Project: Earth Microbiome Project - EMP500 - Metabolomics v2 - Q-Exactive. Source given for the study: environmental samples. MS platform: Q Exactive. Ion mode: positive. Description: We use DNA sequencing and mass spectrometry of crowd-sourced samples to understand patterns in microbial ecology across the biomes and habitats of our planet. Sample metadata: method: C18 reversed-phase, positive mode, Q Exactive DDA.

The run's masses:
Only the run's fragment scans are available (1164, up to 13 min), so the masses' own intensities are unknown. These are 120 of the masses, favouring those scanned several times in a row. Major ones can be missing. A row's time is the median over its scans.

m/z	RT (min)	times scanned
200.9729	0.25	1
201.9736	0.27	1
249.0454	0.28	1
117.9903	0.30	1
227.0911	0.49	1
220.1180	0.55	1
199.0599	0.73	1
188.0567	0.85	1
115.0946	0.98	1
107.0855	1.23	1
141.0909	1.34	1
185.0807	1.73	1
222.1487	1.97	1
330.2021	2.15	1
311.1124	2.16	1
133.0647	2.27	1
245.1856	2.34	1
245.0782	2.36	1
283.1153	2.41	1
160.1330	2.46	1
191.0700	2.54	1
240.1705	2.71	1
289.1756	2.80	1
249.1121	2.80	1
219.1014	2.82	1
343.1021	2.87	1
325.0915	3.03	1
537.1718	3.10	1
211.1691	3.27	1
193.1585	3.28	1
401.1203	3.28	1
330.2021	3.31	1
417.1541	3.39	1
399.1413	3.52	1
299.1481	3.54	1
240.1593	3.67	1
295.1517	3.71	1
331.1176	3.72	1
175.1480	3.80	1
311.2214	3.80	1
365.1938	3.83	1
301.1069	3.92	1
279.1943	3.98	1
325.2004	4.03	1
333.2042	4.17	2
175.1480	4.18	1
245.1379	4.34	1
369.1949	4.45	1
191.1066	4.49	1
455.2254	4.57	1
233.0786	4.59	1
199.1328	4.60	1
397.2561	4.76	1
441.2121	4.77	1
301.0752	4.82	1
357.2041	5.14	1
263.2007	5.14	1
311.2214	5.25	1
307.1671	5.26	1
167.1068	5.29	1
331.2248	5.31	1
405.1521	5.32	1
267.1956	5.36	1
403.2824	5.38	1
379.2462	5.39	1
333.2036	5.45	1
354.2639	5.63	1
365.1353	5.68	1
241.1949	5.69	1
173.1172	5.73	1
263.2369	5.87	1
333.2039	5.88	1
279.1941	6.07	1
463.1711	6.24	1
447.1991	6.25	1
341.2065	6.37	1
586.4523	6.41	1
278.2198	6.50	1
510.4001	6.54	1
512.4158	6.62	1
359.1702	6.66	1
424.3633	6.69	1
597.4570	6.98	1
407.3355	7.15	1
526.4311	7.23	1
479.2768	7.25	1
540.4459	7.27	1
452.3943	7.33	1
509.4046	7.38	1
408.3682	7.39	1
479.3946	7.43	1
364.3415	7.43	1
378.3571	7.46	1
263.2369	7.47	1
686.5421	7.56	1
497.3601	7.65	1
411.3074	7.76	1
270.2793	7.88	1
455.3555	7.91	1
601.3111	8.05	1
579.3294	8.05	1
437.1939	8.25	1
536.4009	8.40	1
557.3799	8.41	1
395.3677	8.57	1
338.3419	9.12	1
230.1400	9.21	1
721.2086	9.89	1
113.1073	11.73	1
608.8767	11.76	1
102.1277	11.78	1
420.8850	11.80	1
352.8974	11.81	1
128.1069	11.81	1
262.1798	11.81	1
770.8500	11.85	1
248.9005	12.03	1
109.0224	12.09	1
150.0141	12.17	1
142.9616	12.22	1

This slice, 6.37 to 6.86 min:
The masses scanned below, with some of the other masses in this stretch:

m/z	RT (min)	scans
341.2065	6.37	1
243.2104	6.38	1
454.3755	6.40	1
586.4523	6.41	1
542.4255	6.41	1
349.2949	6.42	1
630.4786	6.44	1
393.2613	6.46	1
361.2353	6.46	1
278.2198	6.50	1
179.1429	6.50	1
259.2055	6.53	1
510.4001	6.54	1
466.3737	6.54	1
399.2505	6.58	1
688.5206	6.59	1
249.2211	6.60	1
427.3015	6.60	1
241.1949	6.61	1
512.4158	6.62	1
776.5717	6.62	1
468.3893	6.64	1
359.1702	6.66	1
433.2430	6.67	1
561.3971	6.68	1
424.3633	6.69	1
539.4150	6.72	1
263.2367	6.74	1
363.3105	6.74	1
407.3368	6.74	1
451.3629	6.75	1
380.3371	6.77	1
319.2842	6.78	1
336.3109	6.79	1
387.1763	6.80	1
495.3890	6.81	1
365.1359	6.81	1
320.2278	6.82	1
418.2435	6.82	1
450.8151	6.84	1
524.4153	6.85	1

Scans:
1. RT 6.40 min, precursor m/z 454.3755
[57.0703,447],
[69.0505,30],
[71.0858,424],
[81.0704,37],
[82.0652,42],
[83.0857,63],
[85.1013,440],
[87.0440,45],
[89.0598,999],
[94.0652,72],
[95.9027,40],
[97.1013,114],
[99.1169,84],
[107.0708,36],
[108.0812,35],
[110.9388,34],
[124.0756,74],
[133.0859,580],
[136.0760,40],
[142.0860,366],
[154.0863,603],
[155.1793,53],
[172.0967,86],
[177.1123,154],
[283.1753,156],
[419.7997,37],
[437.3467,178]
Ion formula probably C23H52NO7+. A better scan would help confirm this. Confidence 0.78.
Fragment ions: 437.3467 = C23H49O7+ (loss of NH3) | 283.1753 = C12H27O7+ | 177.1123 = C8H17O4+ | 172.0967 = C8H14NO3+ | 155.1793 = C11H23+ | 154.0863 = C8H12NO2+ | 133.0859 = C6H13O3+ | 99.1169 = C7H15+ | 97.1013 = C7H13+ | 89.0598 = C4H9O2+ | 87.0440 = C4H7O2+ | 85.1013 = C6H13+ | 83.0857 = C6H11+ | 71.0858 = C5H11+ | 57.0703 = C4H9+

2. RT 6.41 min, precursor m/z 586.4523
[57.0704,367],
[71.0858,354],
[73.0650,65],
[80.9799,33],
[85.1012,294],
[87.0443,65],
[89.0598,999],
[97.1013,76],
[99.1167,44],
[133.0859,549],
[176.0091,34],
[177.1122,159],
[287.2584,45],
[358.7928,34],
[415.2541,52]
[M+NH4]+ of C29H60O10; a weak lead is CCCCCCCCCCCOCCOCCOCCOCCOCCOCCOCCOCCOCCO or something close to it. Confidence 0.61.
Fragment ions: 415.2541 = C18H39O10+ | 287.2584 = C17H35O3+ | 177.1122 = C8H17O4+ | 133.0859 = C6H13O3+ | 99.1167 = C7H15+ | 97.1013 = C7H13+ | 89.0598 = C4H9O2+ | 87.0443 = C4H7O2+ | 85.1012 = C6H13+ | 73.0650 = C4H9O+ | 71.0858 = C5H11+ | 57.0704 = C4H9+

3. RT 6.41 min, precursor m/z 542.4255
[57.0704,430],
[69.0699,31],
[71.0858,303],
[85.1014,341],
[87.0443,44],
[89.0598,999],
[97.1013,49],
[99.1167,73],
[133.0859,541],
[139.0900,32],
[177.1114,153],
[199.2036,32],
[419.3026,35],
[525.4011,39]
[M+NH4]+ of C27H56O9; a weak lead is CCCCCCCCCCCOCCOCCOCCOCCOCCOCCOCCOCCO or something close to it. Confidence 0.60.
Fragment ions: 177.1114 = C8H17O4+ | 133.0859 = C6H13O3+ | 99.1167 = C7H15+ | 97.1013 = C7H13+ | 89.0598 = C4H9O2+ | 87.0443 = C4H7O2+ | 85.1014 = C6H13+ | 71.0858 = C5H11+ | 57.0704 = C4H9+

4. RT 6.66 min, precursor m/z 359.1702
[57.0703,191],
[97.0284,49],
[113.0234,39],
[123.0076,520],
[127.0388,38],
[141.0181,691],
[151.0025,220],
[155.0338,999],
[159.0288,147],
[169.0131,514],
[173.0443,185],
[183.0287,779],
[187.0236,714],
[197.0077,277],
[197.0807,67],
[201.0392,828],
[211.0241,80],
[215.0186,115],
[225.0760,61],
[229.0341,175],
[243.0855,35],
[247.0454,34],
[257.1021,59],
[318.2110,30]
Ion C17H27O8+, likely [M+H]+ of C17H26O8; structure open. Confidence 0.94.
Fragment ions: 257.1021 = C12H17O6+ | 229.0341 = C9H9O7+ | 225.0760 = C11H13O5+ | 215.0186 = C8H7O7+ | 201.0392 = C8H9O6+ | 197.0807 = C10H13O4+ | 197.0077 = C8H5O6+ | 187.0236 = C7H7O6+ | 183.0287 = C8H7O5+ | 173.0443 = C7H9O5+ | 169.0131 = C7H5O5+ | 159.0288 = C6H7O5+ | 155.0338 = C7H7O4+ | 141.0181 = C6H5O4+ | 97.0284 = C5H5O2+ | 57.0703 = C4H9+

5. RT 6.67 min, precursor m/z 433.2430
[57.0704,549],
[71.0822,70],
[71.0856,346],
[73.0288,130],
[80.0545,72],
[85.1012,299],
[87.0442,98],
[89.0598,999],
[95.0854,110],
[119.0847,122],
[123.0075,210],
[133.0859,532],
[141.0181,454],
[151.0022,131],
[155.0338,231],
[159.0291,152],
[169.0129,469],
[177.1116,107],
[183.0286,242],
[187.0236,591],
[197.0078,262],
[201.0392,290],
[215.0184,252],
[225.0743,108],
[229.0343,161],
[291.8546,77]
Ion C21H37O9+, likely [M+H]+ of C21H36O9; structure open. Confidence 0.86.
Fragment ions: 229.0343 = C9H9O7+ | 215.0184 = C8H7O7+ | 201.0392 = C8H9O6+ | 197.0078 = C8H5O6+ | 187.0236 = C7H7O6+ | 183.0286 = C8H7O5+ | 177.1116 = C8H17O4+ | 169.0129 = C7H5O5+ | 159.0291 = C6H7O5+ | 155.0338 = C7H7O4+ | 141.0181 = C6H5O4+ | 133.0859 = C6H13O3+ | 119.0847 = C9H11+ | 95.0854 = C7H11+ | 89.0598 = C4H9O2+ | 87.0442 = C4H7O2+ | 85.1012 = C6H13+ | 73.0288 = C3H5O2+ | 71.0856 = C5H11+ | 57.0704 = C4H9+

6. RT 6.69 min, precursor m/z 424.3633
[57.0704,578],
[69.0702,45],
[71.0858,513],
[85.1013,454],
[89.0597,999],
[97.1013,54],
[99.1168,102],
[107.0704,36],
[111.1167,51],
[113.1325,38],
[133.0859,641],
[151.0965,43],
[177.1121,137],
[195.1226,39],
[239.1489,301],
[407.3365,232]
[M+NH4]+ of C22H46O6; a weak lead is Laureth-5, CCCCCCCCCCCCOCCOCCOCCOCCOCCO or something close to it. Confidence 0.69.
Fragment ions: 407.3365 = C22H47O6+ (loss of NH3) | 239.1489 = C10H23O6+ | 151.0965 = C6H15O4+ | 111.1167 = C8H15+ | 99.1168 = C7H15+ | 97.1013 = C7H13+ | 85.1013 = C6H13+ | 71.0858 = C5H11+ | 69.0702 = C5H9+ | 57.0704 = C4H9+

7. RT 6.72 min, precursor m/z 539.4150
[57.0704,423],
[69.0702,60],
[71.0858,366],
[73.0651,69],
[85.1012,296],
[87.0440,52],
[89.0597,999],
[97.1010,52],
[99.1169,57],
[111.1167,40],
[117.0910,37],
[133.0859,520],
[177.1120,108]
[M+H]+ of C28H58O9; probably Octaethylene glycol monododecyl ether, CCCCCCCCCCCCOCCOCCOCCOCCOCCOCCOCCOCCO or a near isomer. Confidence 0.72. Class: Organooxygen compounds.
Fragment ions: 177.1120 = C8H17O4+ | 133.0859 = C6H13O3+ | 99.1169 = C7H15+ | 97.1010 = C7H13+ | 89.0597 = C4H9O2+ | 87.0440 = C4H7O2+ | 85.1012 = C6H13+ | 73.0651 = C4H9O+ | 71.0858 = C5H11+ | 69.0702 = C5H9+ | 57.0704 = C4H9+

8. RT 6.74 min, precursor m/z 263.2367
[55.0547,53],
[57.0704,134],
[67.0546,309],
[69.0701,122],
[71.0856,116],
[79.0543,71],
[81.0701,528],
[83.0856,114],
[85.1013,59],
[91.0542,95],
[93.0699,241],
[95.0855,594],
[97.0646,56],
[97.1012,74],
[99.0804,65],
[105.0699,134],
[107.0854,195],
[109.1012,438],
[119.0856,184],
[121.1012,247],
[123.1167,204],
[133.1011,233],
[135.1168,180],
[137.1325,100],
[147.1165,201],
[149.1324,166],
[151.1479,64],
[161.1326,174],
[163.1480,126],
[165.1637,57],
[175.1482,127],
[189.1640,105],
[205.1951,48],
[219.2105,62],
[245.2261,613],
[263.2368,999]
Ion formula C18H31O+; adduct and structure open. Confidence 1.00. Class: Fatty Acyls.
Fragment ions: 263.2368 = C18H31O+ precursor | 245.2261 = C18H29+ (loss of H2O) | 219.2105 = C16H27+ (loss of C2H4O) | 205.1951 = C15H25+ (loss of C3H6O) | 189.1640 = C14H21+ (loss of C4H10O) | 175.1482 = C13H19+ (loss of C5H12O) | 165.1637 = C12H21+ (loss of C6H10O) | 163.1480 = C12H19+ | 161.1326 = C12H17+ | 151.1479 = C11H19+ | 149.1324 = C11H17+ | 147.1165 = C11H15+ | 137.1325 = C10H17+ | 135.1168 = C10H15+ | 133.1011 = C10H13+ | 123.1167 = C9H15+ | 121.1012 = C9H13+ | 119.0856 = C9H11+ | 109.1012 = C8H13+ | 107.0854 = C8H11+ | 105.0699 = C8H9+ | 99.0804 = C6H11O+ | 97.1012 = C7H13+ | 97.0646 = C6H9O+ | 95.0855 = C7H11+ | 93.0699 = C7H9+ | 91.0542 = C7H7+ | 85.1013 = C6H13+ | 83.0856 = C6H11+ | 81.0701 = C6H9+ | 79.0543 = C6H7+ | 71.0856 = C5H11+ | 69.0701 = C5H9+ | 67.0546 = C5H7+ | 57.0704 = C4H9+ | 55.0547 = C4H7+

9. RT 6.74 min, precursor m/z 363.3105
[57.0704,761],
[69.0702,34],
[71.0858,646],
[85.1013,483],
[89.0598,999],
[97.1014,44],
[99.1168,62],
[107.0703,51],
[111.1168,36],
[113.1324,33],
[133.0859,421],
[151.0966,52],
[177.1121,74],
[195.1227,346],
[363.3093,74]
C20H42O5, seen as [M+H]+. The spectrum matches 3,6,9,12-Tetraoxatetracosan-1-ol, CCCCCCCCCCCCOCCOCCOCCOCCO (MSI level 2). Branching and double-bond position are not determined by this spectrum.
Fragment ions: 363.3093 = C20H43O5+ precursor | 195.1227 = C8H19O5+ | 151.0966 = C6H15O4+ | 113.1324 = C8H17+ | 111.1168 = C8H15+ | 107.0703 = C4H11O3+ | 99.1168 = C7H15+ | 97.1014 = C7H13+ | 85.1013 = C6H13+ | 71.0858 = C5H11+ | 69.0702 = C5H9+ | 57.0704 = C4H9+

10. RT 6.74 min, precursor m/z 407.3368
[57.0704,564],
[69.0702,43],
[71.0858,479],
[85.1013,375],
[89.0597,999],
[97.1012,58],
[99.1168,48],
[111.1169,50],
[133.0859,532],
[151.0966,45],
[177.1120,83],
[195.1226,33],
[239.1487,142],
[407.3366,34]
Comes out with scan 6, and together they fit one molecule, C22H46O6, as [M+NH4]+ there and [M+H]+ here. Putatively Laureth-5 (C22H46O6, [M+H]+): CCCCCCCCCCCCOCCOCCOCCOCCOCCO Chain isomers are possible.
Fragment ions: 407.3366 = C22H47O6+ precursor | 239.1487 = C10H23O6+ | 195.1226 = C8H19O5+ | 151.0966 = C6H15O4+ | 111.1169 = C8H15+ | 99.1168 = C7H15+ | 97.1012 = C7H13+ | 85.1013 = C6H13+ | 71.0858 = C5H11+ | 69.0702 = C5H9+ | 57.0704 = C4H9+

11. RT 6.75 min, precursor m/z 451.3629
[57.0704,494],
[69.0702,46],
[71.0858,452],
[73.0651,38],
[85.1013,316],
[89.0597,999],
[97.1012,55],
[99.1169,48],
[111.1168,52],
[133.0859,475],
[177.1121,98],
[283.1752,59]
[M+H]+ of C24H50O7; a weak lead is Hexaethylene glycol monododecyl ether, CCCCCCCCCCCCOCCOCCOCCOCCOCCOCCO or something close to it. Confidence 0.56.
Fragment ions: 283.1752 = C12H27O7+ | 111.1168 = C8H15+ | 99.1169 = C7H15+ | 97.1012 = C7H13+ | 85.1013 = C6H13+ | 71.0858 = C5H11+ | 69.0702 = C5H9+ | 57.0704 = C4H9+

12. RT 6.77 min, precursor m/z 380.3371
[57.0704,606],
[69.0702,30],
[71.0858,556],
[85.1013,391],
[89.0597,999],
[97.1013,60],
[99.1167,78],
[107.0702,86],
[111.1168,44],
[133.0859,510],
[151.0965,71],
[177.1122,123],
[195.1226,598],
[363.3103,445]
Appears at about the same time as scan 9, and together they fit one molecule, C20H42O5, as [M+H]+ there and [M+NH4]+ here. [M+NH4]+ of C20H42O5; probably 3,6,9,12-Tetraoxatetracosan-1-ol, CCCCCCCCCCCCOCCOCCOCCOCCO or a near isomer. Confidence 0.80. Class: Organooxygen compounds.
Fragment ions: 363.3103 = C20H43O5+ (loss of NH3) | 195.1226 = C8H19O5+ | 151.0965 = C6H15O4+ | 111.1168 = C8H15+ | 107.0702 = C4H11O3+ | 99.1167 = C7H15+ | 97.1013 = C7H13+ | 85.1013 = C6H13+ | 71.0858 = C5H11+ | 57.0704 = C4H9+

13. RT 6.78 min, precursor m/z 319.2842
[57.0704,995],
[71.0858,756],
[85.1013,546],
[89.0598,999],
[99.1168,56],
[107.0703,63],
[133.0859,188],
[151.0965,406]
[M+H]+ of Triethylene Glycol Monododecyl Ether (C18H38O4); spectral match. C(CCCC)CCCCCCCOCCOCCOCCO Chain, branch and double-bond positions are not determined.
Fragment ions: 151.0965 = C6H15O4+ | 107.0703 = C4H11O3+ | 99.1168 = C7H15+ | 85.1013 = C6H13+ | 71.0858 = C5H11+ | 57.0704 = C4H9+

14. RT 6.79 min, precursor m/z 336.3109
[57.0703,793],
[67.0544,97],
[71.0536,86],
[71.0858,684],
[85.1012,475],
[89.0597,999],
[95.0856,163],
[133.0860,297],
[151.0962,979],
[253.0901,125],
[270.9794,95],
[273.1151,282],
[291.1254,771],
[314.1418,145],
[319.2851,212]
Appears at about the same time as scan 13, and the two masses fit one molecule, C18H38O4, as [M+H]+ there and [M+NH4]+ here. [M+NH4]+ of C18H38O4; probably Triethylene Glycol Monododecyl Ether, CCCCCCCCCCCCOCCOCCOCCO or a near isomer. Confidence 0.75.
Fragment ions: 319.2851 = C18H39O4+ (loss of NH3) | 151.0962 = C6H15O4+ | 95.0856 = C7H11+ | 85.1012 = C6H13+ | 71.0858 = C5H11+ | 67.0544 = C5H7+ | 57.0703 = C4H9+

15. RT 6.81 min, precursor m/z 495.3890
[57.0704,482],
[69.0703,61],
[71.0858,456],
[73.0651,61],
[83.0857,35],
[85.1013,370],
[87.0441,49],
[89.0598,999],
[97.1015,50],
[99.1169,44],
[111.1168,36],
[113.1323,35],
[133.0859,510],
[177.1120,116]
[M+H]+ of C26H54O8; a weak lead is Dodecylheptaglycol, CCCCCCCCCCCCOCCOCCOCCOCCOCCOCCOCCO or something close to it. Confidence 0.51.
Fragment ions: 177.1120 = C8H17O4+ | 133.0859 = C6H13O3+ | 99.1169 = C7H15+ | 97.1015 = C7H13+ | 89.0598 = C4H9O2+ | 87.0441 = C4H7O2+ | 85.1013 = C6H13+ | 73.0651 = C4H9O+ | 71.0858 = C5H11+ | 69.0703 = C5H9+ | 57.0704 = C4H9+

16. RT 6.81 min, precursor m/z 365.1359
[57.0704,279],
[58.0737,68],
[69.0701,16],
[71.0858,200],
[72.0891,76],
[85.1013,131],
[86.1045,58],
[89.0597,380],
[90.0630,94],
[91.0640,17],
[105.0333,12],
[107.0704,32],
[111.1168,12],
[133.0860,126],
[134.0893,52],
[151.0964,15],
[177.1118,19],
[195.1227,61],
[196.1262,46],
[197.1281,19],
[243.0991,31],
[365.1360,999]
By mass alone: 133.0860 C6H13O3+, 107.0704 C4H11O3+, 89.0597 C4H9O2+, 85.1013 C6H13+, 71.0858 C5H11+, 57.0704 C4H9+. Tentative formulas, best first: C15H26O8P+, score 0.28; C20H22NaO5+, score 0.09.

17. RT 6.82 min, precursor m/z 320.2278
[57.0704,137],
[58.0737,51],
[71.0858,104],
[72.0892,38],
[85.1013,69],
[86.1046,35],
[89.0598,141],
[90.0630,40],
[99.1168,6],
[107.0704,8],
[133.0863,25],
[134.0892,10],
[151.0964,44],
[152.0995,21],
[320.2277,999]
By mass alone: 107.0704 C4H11O3+, 89.0598 C4H9O2+, 85.1013 C6H13+, 71.0858 C5H11+, 57.0704 C4H9+.

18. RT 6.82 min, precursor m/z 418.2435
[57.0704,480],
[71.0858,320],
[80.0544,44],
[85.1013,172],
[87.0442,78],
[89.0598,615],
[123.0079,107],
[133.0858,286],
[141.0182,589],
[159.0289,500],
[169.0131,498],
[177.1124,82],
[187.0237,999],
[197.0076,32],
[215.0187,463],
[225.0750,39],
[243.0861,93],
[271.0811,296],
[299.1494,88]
Ion C20H36NO8+, likely [M+NH4]+ of C20H32O8; structure open. Confidence 0.88.
Fragment ions: 299.1494 = C15H23O6+ | 243.0861 = C11H15O6+ | 215.0187 = C8H7O7+ | 187.0237 = C7H7O6+ | 177.1124 = C8H17O4+ | 169.0131 = C7H5O5+ | 159.0289 = C6H7O5+ | 141.0182 = C6H5O4+ | 133.0858 = C6H13O3+ | 89.0598 = C4H9O2+ | 87.0442 = C4H7O2+ | 85.1013 = C6H13+ | 71.0858 = C5H11+ | 57.0704 = C4H9+

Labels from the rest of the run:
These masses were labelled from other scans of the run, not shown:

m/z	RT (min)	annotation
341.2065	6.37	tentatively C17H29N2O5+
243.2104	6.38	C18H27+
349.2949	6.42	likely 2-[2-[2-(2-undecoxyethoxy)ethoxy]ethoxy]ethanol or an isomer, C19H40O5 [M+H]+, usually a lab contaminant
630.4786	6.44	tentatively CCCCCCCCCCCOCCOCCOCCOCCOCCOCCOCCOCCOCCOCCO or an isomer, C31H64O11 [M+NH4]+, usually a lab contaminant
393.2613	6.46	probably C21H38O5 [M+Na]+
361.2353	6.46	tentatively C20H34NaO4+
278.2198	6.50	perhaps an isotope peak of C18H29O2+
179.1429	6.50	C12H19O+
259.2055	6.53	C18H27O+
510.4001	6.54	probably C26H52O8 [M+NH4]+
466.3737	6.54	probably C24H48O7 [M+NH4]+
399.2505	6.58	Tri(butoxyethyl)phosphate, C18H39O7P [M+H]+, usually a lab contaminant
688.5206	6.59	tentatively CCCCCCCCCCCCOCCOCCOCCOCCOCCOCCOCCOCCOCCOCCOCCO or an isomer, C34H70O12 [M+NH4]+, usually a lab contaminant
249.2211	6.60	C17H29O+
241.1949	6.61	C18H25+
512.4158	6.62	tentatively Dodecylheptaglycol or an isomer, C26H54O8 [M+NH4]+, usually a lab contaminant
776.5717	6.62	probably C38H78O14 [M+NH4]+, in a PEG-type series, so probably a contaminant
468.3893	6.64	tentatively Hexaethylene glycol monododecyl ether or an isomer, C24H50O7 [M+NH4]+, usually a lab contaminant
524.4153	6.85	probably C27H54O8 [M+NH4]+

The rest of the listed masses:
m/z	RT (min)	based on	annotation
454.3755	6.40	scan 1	tentatively C23H52NO7+
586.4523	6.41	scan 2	tentatively CCCCCCCCCCCOCCOCCOCCOCCOCCOCCOCCOCCOCCO or an isomer, C29H60O10 [M+NH4]+, usually a lab contaminant
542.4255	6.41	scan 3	tentatively CCCCCCCCCCCOCCOCCOCCOCCOCCOCCOCCOCCO or an isomer, C27H56O9 [M+NH4]+, usually a lab contaminant
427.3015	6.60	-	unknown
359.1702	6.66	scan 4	probably C17H26O8 [M+H]+
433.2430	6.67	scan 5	probably C21H36O9 [M+H]+
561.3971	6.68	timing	probably [M+Na]+ of the molecule that gives 539.4150 (likely Octaethylene glycol monododecyl ether or an isomer), usually a lab contaminant
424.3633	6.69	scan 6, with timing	probably [M+NH4]+ of the molecule that gives 407.3368 (putatively Laureth-5 or an isomer), usually a lab contaminant
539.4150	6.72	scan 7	likely Octaethylene glycol monododecyl ether or an isomer, C28H58O9 [M+H]+, usually a lab contaminant
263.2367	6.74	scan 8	C18H31O+
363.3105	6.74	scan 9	putatively 3,6,9,12-Tetraoxatetracosan-1-ol or an isomer, C20H42O5 [M+H]+, usually a lab contaminant
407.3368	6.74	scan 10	putatively Laureth-5 or an isomer, C22H46O6 [M+H]+, usually a lab contaminant
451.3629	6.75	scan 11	tentatively Hexaethylene glycol monododecyl ether or an isomer, C24H50O7 [M+H]+, usually a lab contaminant
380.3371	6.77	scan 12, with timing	probably [M+NH4]+ of the molecule that gives 363.3105 (putatively 3,6,9,12-Tetraoxatetracosan-1-ol or an isomer), usually a lab contaminant
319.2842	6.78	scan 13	putatively Triethylene Glycol Monododecyl Ether or an isomer, C18H38O4 [M+H]+, usually a lab contaminant
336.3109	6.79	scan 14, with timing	probably [M+NH4]+ of the molecule that gives 319.2842 (putatively Triethylene Glycol Monododecyl Ether or an isomer), usually a lab contaminant
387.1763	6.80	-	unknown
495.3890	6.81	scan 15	tentatively Dodecylheptaglycol or an isomer, C26H54O8 [M+H]+, usually a lab contaminant
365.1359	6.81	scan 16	unknown
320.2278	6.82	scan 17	unknown
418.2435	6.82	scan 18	probably C20H32O8 [M+NH4]+
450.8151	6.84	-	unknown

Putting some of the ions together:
- At 6.72 min, 2 masses probably come from one molecule, likely Octaethylene glycol monododecyl ether or an isomer (C28H58O9), usually a lab contaminant: 539.4150 [M+H]+ and 561.3971 [M+Na]+.
- At 6.74 min, 2 masses probably come from one molecule, putatively 3,6,9,12-Tetraoxatetracosan-1-ol or an isomer (C20H42O5), usually a lab contaminant: 363.3105 [M+H]+ and 380.3371 [M+NH4]+.
- At 6.74 min, 2 masses probably come from one molecule, putatively Laureth-5 or an isomer (C22H46O6), usually a lab contaminant: 407.3368 [M+H]+ and 424.3633 [M+NH4]+.
- At 6.78 min, 2 masses probably come from one molecule, putatively Triethylene Glycol Monododecyl Ether or an isomer (C18H38O4), usually a lab contaminant: 319.2842 [M+H]+ and 336.3109 [M+NH4]+.